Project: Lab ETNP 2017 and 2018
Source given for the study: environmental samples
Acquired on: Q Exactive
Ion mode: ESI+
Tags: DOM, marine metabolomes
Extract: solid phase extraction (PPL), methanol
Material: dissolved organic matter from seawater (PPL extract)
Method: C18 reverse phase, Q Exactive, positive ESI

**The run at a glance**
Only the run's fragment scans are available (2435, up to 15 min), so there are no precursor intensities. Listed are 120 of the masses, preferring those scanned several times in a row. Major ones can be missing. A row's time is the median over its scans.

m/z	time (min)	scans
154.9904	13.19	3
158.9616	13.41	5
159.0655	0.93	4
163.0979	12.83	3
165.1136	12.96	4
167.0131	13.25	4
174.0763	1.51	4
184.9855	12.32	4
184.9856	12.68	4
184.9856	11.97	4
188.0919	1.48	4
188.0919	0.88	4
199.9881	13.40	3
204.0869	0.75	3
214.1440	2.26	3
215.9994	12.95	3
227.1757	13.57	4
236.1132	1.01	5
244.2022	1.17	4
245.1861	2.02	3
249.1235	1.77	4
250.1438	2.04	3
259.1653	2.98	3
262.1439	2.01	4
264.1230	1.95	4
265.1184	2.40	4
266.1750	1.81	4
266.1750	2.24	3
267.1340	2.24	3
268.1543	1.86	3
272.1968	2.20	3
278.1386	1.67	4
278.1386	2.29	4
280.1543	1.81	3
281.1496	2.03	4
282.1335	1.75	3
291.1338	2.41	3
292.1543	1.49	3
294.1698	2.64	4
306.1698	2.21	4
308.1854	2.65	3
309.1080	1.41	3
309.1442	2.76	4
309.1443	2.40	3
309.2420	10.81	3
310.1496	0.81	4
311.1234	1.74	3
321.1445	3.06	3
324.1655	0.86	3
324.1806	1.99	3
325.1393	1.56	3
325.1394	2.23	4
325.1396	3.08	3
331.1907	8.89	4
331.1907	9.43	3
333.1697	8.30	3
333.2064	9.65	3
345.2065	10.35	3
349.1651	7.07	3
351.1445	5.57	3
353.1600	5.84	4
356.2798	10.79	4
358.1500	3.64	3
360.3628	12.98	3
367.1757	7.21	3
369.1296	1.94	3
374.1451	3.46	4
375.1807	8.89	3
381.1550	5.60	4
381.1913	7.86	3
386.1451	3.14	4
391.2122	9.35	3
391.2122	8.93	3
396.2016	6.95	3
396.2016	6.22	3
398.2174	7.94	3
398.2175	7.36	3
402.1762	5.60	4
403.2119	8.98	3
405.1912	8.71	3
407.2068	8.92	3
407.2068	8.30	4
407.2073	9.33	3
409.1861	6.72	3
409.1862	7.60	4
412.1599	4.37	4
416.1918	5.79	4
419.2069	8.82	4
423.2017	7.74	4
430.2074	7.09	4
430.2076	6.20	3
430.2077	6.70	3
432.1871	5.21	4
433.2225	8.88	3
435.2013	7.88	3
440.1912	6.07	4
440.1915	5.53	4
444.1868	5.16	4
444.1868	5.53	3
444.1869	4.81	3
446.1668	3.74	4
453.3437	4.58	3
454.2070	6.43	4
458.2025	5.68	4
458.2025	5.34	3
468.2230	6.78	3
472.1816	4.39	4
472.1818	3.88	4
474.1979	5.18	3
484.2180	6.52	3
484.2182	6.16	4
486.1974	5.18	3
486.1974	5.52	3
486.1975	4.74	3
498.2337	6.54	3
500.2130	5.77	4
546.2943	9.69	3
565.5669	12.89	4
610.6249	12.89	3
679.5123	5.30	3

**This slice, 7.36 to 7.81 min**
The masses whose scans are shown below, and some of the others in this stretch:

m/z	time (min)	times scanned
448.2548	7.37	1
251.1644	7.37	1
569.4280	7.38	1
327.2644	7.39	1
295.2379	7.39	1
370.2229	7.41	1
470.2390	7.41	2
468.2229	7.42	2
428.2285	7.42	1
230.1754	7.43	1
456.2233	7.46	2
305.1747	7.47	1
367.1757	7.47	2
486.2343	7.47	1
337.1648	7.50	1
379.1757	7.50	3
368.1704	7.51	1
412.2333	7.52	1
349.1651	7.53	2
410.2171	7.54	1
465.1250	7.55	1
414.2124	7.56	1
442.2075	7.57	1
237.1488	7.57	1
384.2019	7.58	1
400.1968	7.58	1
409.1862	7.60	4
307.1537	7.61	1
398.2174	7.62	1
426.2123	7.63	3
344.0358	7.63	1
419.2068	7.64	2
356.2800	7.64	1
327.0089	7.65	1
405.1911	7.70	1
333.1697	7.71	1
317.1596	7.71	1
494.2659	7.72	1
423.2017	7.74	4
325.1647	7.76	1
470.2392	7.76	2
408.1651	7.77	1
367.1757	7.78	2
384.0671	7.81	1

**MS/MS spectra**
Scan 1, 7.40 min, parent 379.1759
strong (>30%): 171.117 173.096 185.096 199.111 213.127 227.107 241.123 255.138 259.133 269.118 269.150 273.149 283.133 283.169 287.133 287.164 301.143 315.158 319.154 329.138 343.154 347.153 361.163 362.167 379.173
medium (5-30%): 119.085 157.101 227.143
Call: C20H27O7+; most likely C20H26O7 as [M+H]+. No structure assigned.
Peak assignments:
379.173: C20H27O7+ precursor
343.154: C20H23O5+ loss of 2 H2O
329.138: C19H21O5+
319.154: C18H23O5+ loss of C2H4O2
315.158: C19H23O4+ loss of CH2O2 + H2O
301.143: C18H21O4+ loss of C2H6O3
287.164: C18H23O3+ loss of C2H4O4
283.169: C19H23O2+ loss of CH4O5
283.133: C18H19O3+
273.149: C17H21O3+
269.118: C17H17O3+
259.133: C16H19O3+
255.138: C17H19O2+
241.123: C16H17O2+
227.143: C16H19O+
227.107: C15H15O2+
213.127: C15H17O+
199.111: C14H15O+
185.096: C13H13O+
173.096: C12H13O+
171.117: C13H15+
157.101: C12H13+
119.085: C9H11+

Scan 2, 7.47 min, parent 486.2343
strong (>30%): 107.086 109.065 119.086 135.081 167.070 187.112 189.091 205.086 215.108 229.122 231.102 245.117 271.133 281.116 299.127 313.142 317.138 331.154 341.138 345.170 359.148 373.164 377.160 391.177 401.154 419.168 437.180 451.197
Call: C23H36NO10+; most likely C23H32O10 as [M+NH4]+. No structure assigned.
Peak assignments:
451.197: C23H31O9+ loss of H2O + NH3
437.180: C22H29O9+
391.177: C21H27O7+
377.160: C20H25O7+
373.164: C21H25O6+
359.148: C20H23O6+
345.170: C20H25O5+
341.138: C20H21O5+
245.117: C15H17O3+
231.102: C14H15O3+
229.122: C15H17O2+
205.086: C12H13O3+
189.091: C12H13O2+
187.112: C13H15O+
167.070: C9H11O3+
135.081: C9H11O+
119.086: C9H11+
109.065: C7H9O+
107.086: C8H11+

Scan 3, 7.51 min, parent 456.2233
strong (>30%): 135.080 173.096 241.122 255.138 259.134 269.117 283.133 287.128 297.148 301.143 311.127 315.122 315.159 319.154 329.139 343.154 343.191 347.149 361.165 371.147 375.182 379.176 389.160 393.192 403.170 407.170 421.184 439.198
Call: C22H34NO9+; most likely C22H30O9 as [M+NH4]+. No structure assigned.
Peak assignments:
439.198: C22H31O9+ loss of NH3
421.184: C22H29O8+ loss of H2O + NH3
407.170: C21H27O8+
393.192: C21H29O7+ loss of CH5NO2
389.160: C21H25O7+
379.176: C20H27O7+ loss of C2H7NO2
375.182: C21H27O6+
361.165: C20H25O6+
347.149: C19H23O6+
343.191: C21H27O4+
343.154: C20H23O5+
329.139: C19H21O5+
319.154: C18H23O5+
315.159: C19H23O4+
311.127: C19H19O4+
297.148: C19H21O3+
259.134: C16H19O3+
241.122: C16H17O2+
173.096: C12H13O+
135.080: C9H11O+

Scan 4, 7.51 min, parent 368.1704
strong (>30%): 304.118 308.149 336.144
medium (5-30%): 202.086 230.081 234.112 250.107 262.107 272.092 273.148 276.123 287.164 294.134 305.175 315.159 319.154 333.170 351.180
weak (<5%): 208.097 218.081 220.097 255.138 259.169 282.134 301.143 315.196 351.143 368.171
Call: C18H26NO7+; most likely C18H25NO7 as [M+H]+. No structure assigned.
Peak assignments:
368.171: C18H26NO7+ precursor
351.143: C18H23O7+ loss of NH3
336.144: C17H22NO6+ loss of CH4O
308.149: C16H22NO5+ loss of C2H4O2
304.118: C16H18NO5+
294.134: C15H20NO5+ loss of C3H6O2
282.134: C14H20NO5+ loss of C4H6O2
276.123: C15H18NO4+ loss of C3H8O3
273.148: C17H21O3+ loss of CH5NO4
272.092: C15H14NO4+
262.107: C14H16NO4+
250.107: C13H16NO4+
234.112: C13H16NO3+
220.097: C12H14NO3+
218.081: C12H12NO3+
208.097: C11H14NO3+
202.086: C12H12NO2+

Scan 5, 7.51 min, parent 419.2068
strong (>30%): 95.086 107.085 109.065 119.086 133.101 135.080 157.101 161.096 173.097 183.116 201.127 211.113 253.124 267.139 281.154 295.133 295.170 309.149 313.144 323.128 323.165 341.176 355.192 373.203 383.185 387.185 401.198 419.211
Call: Best ion formula, uncertain: C23H31O7+.
Peak assignments:
419.211: C23H31O7+ precursor
383.185: C23H27O5+ loss of 2 H2O
355.192: C22H27O4+ loss of CH2O2 + H2O
341.176: C21H25O4+ loss of C2H6O3
323.165: C21H23O3+
323.128: C20H19O4+
313.144: C19H21O4+
309.149: C20H21O3+
295.170: C20H23O2+
281.154: C19H21O2+
267.139: C18H19O2+
211.113: C15H15O+
201.127: C14H17O+
183.116: C14H15+
173.097: C12H13O+
161.096: C11H13O+
157.101: C12H13+
135.080: C9H11O+
133.101: C10H13+
119.086: C9H11+
109.065: C7H9O+
107.085: C8H11+
95.086: C7H11+

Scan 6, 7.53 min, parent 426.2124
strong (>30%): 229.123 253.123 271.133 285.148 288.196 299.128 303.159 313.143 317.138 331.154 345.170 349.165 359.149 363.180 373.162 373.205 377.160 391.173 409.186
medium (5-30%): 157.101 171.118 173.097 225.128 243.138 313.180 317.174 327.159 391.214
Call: Ion formula C21H32NO8+; adduct and structure open.
Peak assignments:
409.186: C21H29O8+ loss of NH3
377.160: C20H25O7+
363.180: C20H27O6+ loss of CH5NO2
359.149: C20H23O6+
349.165: C19H25O6+ loss of C2H7NO2
345.170: C20H25O5+
331.154: C19H23O5+
327.159: C20H23O4+
317.174: C19H25O4+
317.138: C18H21O5+
313.180: C20H25O3+
313.143: C19H21O4+
303.159: C18H23O4+
299.128: C18H19O4+
288.196: C18H26NO2+
285.148: C18H21O3+
243.138: C16H19O2+
229.123: C15H17O2+
225.128: C16H17O+
173.097: C12H13O+
171.118: C13H15+
157.101: C12H13+

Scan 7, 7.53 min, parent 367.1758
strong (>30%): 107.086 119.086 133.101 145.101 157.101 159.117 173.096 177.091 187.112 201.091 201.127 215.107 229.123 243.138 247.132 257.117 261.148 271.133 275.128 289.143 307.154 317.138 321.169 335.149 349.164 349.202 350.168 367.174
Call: Ion formula C19H27O7+; adduct and structure open.
Peak assignments:
367.174: C19H27O7+ precursor
349.164: C19H25O6+ loss of H2O
335.149: C18H23O6+ loss of CH4O
321.169: C18H25O5+ loss of CH2O2
317.138: C18H21O5+
307.154: C17H23O5+ loss of C2H4O2
289.143: C17H21O4+ loss of C2H6O3
275.128: C16H19O4+ loss of C3H8O3
271.133: C17H19O3+
261.148: C16H21O3+
257.117: C16H17O3+
247.132: C15H19O3+
243.138: C16H19O2+
229.123: C15H17O2+
215.107: C14H15O2+
201.127: C14H17O+
201.091: C13H13O2+
187.112: C13H15O+
177.091: C11H13O2+
173.096: C12H13O+
159.117: C12H15+
157.101: C12H13+
145.101: C11H13+
133.101: C10H13+
119.086: C9H11+
107.086: C8H11+

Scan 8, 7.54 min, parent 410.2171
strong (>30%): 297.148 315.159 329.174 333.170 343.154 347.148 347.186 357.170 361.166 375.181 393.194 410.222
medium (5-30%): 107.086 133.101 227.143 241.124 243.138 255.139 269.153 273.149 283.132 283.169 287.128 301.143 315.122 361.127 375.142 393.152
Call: Losses from the precursor: H2O + NH3 to 375.181. Low-mass fragments fit 133.101 C10H13+, 107.086 C8H11+. No confident formula. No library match.

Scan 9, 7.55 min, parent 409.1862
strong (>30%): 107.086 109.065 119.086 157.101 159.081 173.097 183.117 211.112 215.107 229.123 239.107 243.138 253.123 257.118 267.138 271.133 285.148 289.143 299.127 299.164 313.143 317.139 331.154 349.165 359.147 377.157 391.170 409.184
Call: C21H29O8+; most likely C21H28O8 as [M+H]+. No structure assigned.
Peak assignments:
409.184: C21H29O8+ precursor
359.147: C20H23O6+
349.165: C19H25O6+ loss of C2H4O2
331.154: C19H23O5+ loss of C2H6O3
317.139: C18H21O5+ loss of C3H8O3
313.143: C19H21O4+
299.164: C19H23O3+
299.127: C18H19O4+
289.143: C17H21O4+
285.148: C18H21O3+
271.133: C17H19O3+
267.138: C18H19O2+
257.118: C16H17O3+
243.138: C16H19O2+
229.123: C15H17O2+
215.107: C14H15O2+
211.112: C15H15O+
183.117: C14H15+
173.097: C12H13O+
159.081: C11H11O+
157.101: C12H13+
119.086: C9H11+
109.065: C7H9O+
107.086: C8H11+

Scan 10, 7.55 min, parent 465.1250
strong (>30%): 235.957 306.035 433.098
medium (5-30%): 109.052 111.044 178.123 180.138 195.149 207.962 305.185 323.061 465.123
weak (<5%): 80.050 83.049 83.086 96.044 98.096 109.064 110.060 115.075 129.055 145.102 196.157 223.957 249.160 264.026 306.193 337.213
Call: Losses from the precursor: CH4O to 433.098. Low-mass fragments fit 111.044 C6H7O2+. Candidate ion formulas, none certain: C22H26ClN2O5S+, score 0.09. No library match.

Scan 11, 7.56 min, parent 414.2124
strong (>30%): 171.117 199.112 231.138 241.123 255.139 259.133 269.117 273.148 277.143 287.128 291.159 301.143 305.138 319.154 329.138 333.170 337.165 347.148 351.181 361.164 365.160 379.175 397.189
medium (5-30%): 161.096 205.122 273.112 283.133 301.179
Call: C20H32NO8+; most likely C20H28O8 as [M+NH4]+. No structure assigned.
Peak assignments:
379.175: C20H27O7+ loss of H2O + NH3
365.160: C19H25O7+
361.164: C20H25O6+ loss of 2 H2O + NH3
351.181: C19H27O6+ loss of CH5NO2
347.148: C19H23O6+
337.165: C18H25O6+ loss of C2H7NO2
333.170: C19H25O5+
329.138: C19H21O5+
319.154: C18H23O5+
305.138: C17H21O5+
301.179: C19H25O3+
301.143: C18H21O4+
291.159: C17H23O4+
287.128: C17H19O4+
283.133: C18H19O3+
277.143: C16H21O4+
273.148: C17H21O3+
269.117: C17H17O3+
255.139: C17H19O2+
231.138: C15H19O2+
205.122: C13H17O2+
199.112: C14H15O+
171.117: C13H15+
161.096: C11H13O+

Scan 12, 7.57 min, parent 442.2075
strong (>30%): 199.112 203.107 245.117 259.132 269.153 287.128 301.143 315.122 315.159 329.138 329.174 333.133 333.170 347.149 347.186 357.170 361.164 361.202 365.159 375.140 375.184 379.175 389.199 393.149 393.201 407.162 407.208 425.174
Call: C21H32NO9+; most likely C21H28O9 as [M+NH4]+. No structure assigned.
Peak assignments:
379.175: C20H27O7+ loss of CH5NO2
365.159: C19H25O7+ loss of C2H7NO2
361.164: C20H25O6+
347.186: C20H27O5+ loss of CH5NO4
347.149: C19H23O6+
333.170: C19H25O5+
333.133: C18H21O6+
329.174: C20H25O4+
329.138: C19H21O5+
315.159: C19H23O4+
315.122: C18H19O5+
301.143: C18H21O4+
269.153: C18H21O2+
259.132: C16H19O3+
245.117: C15H17O3+
203.107: C13H15O2+
199.112: C14H15O+

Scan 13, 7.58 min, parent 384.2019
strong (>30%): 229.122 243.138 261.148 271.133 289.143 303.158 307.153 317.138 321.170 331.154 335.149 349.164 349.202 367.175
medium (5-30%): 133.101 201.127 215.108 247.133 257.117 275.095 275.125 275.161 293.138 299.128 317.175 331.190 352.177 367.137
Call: C19H30NO7+; most likely C19H26O7 as [M+NH4]+. No structure assigned.
Peak assignments:
367.175: C19H27O7+ loss of NH3
349.164: C19H25O6+ loss of H2O + NH3
335.149: C18H23O6+
331.154: C19H23O5+ loss of 2 H2O + NH3
321.170: C18H25O5+ loss of CH5NO2
317.138: C18H21O5+
307.153: C17H23O5+ loss of C2H7NO2
303.158: C18H23O4+
299.128: C18H19O4+
293.138: C16H21O5+ loss of C3H9NO2
289.143: C17H21O4+
271.133: C17H19O3+
261.148: C16H21O3+
257.117: C16H17O3+
247.133: C15H19O3+
243.138: C16H19O2+
201.127: C14H17O+
133.101: C10H13+

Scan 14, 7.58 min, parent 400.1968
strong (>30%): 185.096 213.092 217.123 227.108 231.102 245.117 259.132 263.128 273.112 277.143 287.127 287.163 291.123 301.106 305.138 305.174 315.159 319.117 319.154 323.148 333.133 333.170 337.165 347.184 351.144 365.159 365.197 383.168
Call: C19H30NO8+; most likely C19H26O8 as [M+NH4]+. No structure assigned.
Peak assignments:
383.168: C19H27O8+ loss of NH3
365.159: C19H25O7+ loss of H2O + NH3
351.144: C18H23O7+
337.165: C18H25O6+ loss of CH5NO2
333.133: C18H21O6+
323.148: C17H23O6+ loss of C2H7NO2
319.154: C18H23O5+
319.117: C17H19O6+
305.174: C18H25O4+ loss of CH5NO4
305.138: C17H21O5+
301.106: C17H17O5+
291.123: C16H19O5+
287.163: C18H23O3+
287.127: C17H19O4+
277.143: C16H21O4+
273.112: C16H17O4+
263.128: C15H19O4+
259.132: C16H19O3+
217.123: C14H17O2+
213.092: C14H13O2+
185.096: C13H13O+

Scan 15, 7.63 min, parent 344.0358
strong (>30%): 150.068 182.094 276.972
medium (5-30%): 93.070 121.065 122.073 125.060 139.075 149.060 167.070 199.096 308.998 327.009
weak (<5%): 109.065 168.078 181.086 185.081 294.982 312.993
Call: Losses from the precursor: NH3 to 327.009. Low-mass fragments fit 125.060 C7H9O2+, 121.065 C8H9O+, 93.070 C7H9+. Candidate ion formulas, none certain: C14H15ClNO5S+, score 0.36. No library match.

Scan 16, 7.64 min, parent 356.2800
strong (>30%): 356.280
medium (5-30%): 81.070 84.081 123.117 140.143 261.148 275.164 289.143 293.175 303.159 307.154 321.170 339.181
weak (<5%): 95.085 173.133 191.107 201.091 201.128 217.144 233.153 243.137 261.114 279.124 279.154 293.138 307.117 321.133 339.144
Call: Low-mass fragments fit 140.143 C9H18N+, 123.117 C9H15+, 95.085 C7H11+, 84.081 C5H10N+, 81.070 C6H9+. Commonly read as 84.081 (lysine or pipecolate immonium), though other structures fit. No confident formula. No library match.

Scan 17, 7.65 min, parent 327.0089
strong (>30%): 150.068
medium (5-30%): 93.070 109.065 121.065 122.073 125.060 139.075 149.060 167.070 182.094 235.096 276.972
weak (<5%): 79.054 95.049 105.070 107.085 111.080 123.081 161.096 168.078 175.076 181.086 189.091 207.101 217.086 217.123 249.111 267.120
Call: Low-mass fragments fit 125.060 C7H9O2+, 121.065 C8H9O+, 109.065 C7H9O+, 93.070 C7H9+. Candidate ion formulas, none certain: C11H12BrN4O3+, score 0.10. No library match.

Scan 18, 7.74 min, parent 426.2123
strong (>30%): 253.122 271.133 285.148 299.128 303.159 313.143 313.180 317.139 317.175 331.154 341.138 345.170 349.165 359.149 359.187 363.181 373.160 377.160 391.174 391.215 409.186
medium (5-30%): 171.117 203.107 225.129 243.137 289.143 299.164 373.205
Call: C21H32NO8+; most likely C21H28O8 as [M+NH4]+. No structure assigned.
Peak assignments:
409.186: C21H29O8+ loss of NH3
391.174: C21H27O7+ loss of H2O + NH3
377.160: C20H25O7+
363.181: C20H27O6+ loss of CH5NO2
359.149: C20H23O6+
349.165: C19H25O6+ loss of C2H7NO2
345.170: C20H25O5+
341.138: C20H21O5+
331.154: C19H23O5+
317.175: C19H25O4+
317.139: C18H21O5+
313.180: C20H25O3+
313.143: C19H21O4+
303.159: C18H23O4+
299.164: C19H23O3+
299.128: C18H19O4+
289.143: C17H21O4+
285.148: C18H21O3+
243.137: C16H19O2+
203.107: C13H15O2+
171.117: C13H15+

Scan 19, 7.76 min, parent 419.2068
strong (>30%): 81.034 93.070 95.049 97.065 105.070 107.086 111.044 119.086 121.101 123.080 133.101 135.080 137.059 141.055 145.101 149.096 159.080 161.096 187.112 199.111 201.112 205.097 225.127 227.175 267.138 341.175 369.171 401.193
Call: Best ion formula, uncertain: C23H31O7+.
Peak assignments:
369.171: C22H25O5+
341.175: C21H25O4+ loss of C2H6O3
267.138: C18H19O2+
225.127: C16H17O+
201.112: C10H17O4+
199.111: C14H15O+
187.112: C13H15O+
161.096: C11H13O+
159.080: C11H11O+
149.096: C10H13O+
145.101: C11H13+
141.055: C7H9O3+
137.059: C8H9O2+
135.080: C9H11O+
133.101: C10H13+
123.080: C8H11O+
121.101: C9H13+
119.086: C9H11+
111.044: C6H7O2+
107.086: C8H11+
105.070: C8H9+
97.065: C6H9O+
95.049: C6H7O+
93.070: C7H9+
81.034: C5H5O+

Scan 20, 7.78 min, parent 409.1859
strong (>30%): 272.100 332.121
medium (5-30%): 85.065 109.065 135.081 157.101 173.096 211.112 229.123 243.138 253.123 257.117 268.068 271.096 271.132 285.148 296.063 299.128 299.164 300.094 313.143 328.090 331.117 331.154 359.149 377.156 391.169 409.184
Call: Ion formula C21H29O8+; adduct and structure open. A better scan would help confirm this. Some main peaks are unassigned, so the spectrum may be mixed.

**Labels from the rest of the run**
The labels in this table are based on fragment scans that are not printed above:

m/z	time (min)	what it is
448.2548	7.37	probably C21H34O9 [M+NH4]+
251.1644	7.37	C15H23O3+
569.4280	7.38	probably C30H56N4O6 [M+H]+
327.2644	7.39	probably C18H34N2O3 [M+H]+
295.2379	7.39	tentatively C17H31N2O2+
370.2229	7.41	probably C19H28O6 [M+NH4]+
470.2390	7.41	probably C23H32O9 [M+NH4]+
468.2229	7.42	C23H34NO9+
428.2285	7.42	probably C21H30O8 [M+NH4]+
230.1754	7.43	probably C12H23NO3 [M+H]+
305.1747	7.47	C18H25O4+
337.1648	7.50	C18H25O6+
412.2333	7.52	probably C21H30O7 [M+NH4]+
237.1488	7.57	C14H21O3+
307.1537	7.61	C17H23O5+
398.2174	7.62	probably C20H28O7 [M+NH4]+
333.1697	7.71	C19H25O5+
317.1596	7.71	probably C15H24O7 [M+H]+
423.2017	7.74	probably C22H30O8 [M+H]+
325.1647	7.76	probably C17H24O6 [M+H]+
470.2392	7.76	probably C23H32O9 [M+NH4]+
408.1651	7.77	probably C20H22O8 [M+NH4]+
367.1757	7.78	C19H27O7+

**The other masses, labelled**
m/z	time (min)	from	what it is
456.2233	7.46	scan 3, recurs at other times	probably C22H30O9 [M+NH4]+ (perhaps background, or a peak's tail)
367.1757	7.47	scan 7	C19H27O7+
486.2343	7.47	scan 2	probably C23H32O10 [M+NH4]+
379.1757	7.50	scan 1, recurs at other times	probably C20H26O7 [M+H]+ (perhaps background, or a peak's tail)
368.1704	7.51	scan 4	probably C18H25NO7 [M+H]+
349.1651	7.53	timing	probably [M+H-H2O]+ of the molecule that gives 384.2019 (C19H26O7)
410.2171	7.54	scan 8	unknown
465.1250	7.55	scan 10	unknown
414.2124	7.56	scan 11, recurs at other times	probably C20H28O8 [M+NH4]+ (perhaps background, or a peak's tail)
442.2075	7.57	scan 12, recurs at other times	probably C21H28O9 [M+NH4]+ (perhaps background, or a peak's tail)
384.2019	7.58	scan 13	probably C19H26O7 [M+NH4]+
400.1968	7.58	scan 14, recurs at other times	probably C19H26O8 [M+NH4]+ (perhaps background, or a peak's tail)
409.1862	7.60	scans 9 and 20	probably C21H28O8 [M+H]+
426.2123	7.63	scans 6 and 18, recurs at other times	probably C21H28O8 [M+NH4]+ (perhaps background, or a peak's tail)
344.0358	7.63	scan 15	unknown
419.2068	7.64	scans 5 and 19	tentatively C23H31O7+
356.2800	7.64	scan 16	unknown
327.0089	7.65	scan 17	unknown
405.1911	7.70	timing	probably [M+H-H2O]+ of the molecule that gives 423.2017 (C22H30O8)
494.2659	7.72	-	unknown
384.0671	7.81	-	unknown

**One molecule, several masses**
- At 7.58 min, 2 masses probably come from one molecule, C19H26O7: 384.2019 [M+NH4]+ and 349.1651 [M+H-H2O]+.
- At 7.74 min, 2 masses probably come from one molecule, C22H30O8: 423.2017 [M+H]+ and 405.1911 [M+H-H2O]+.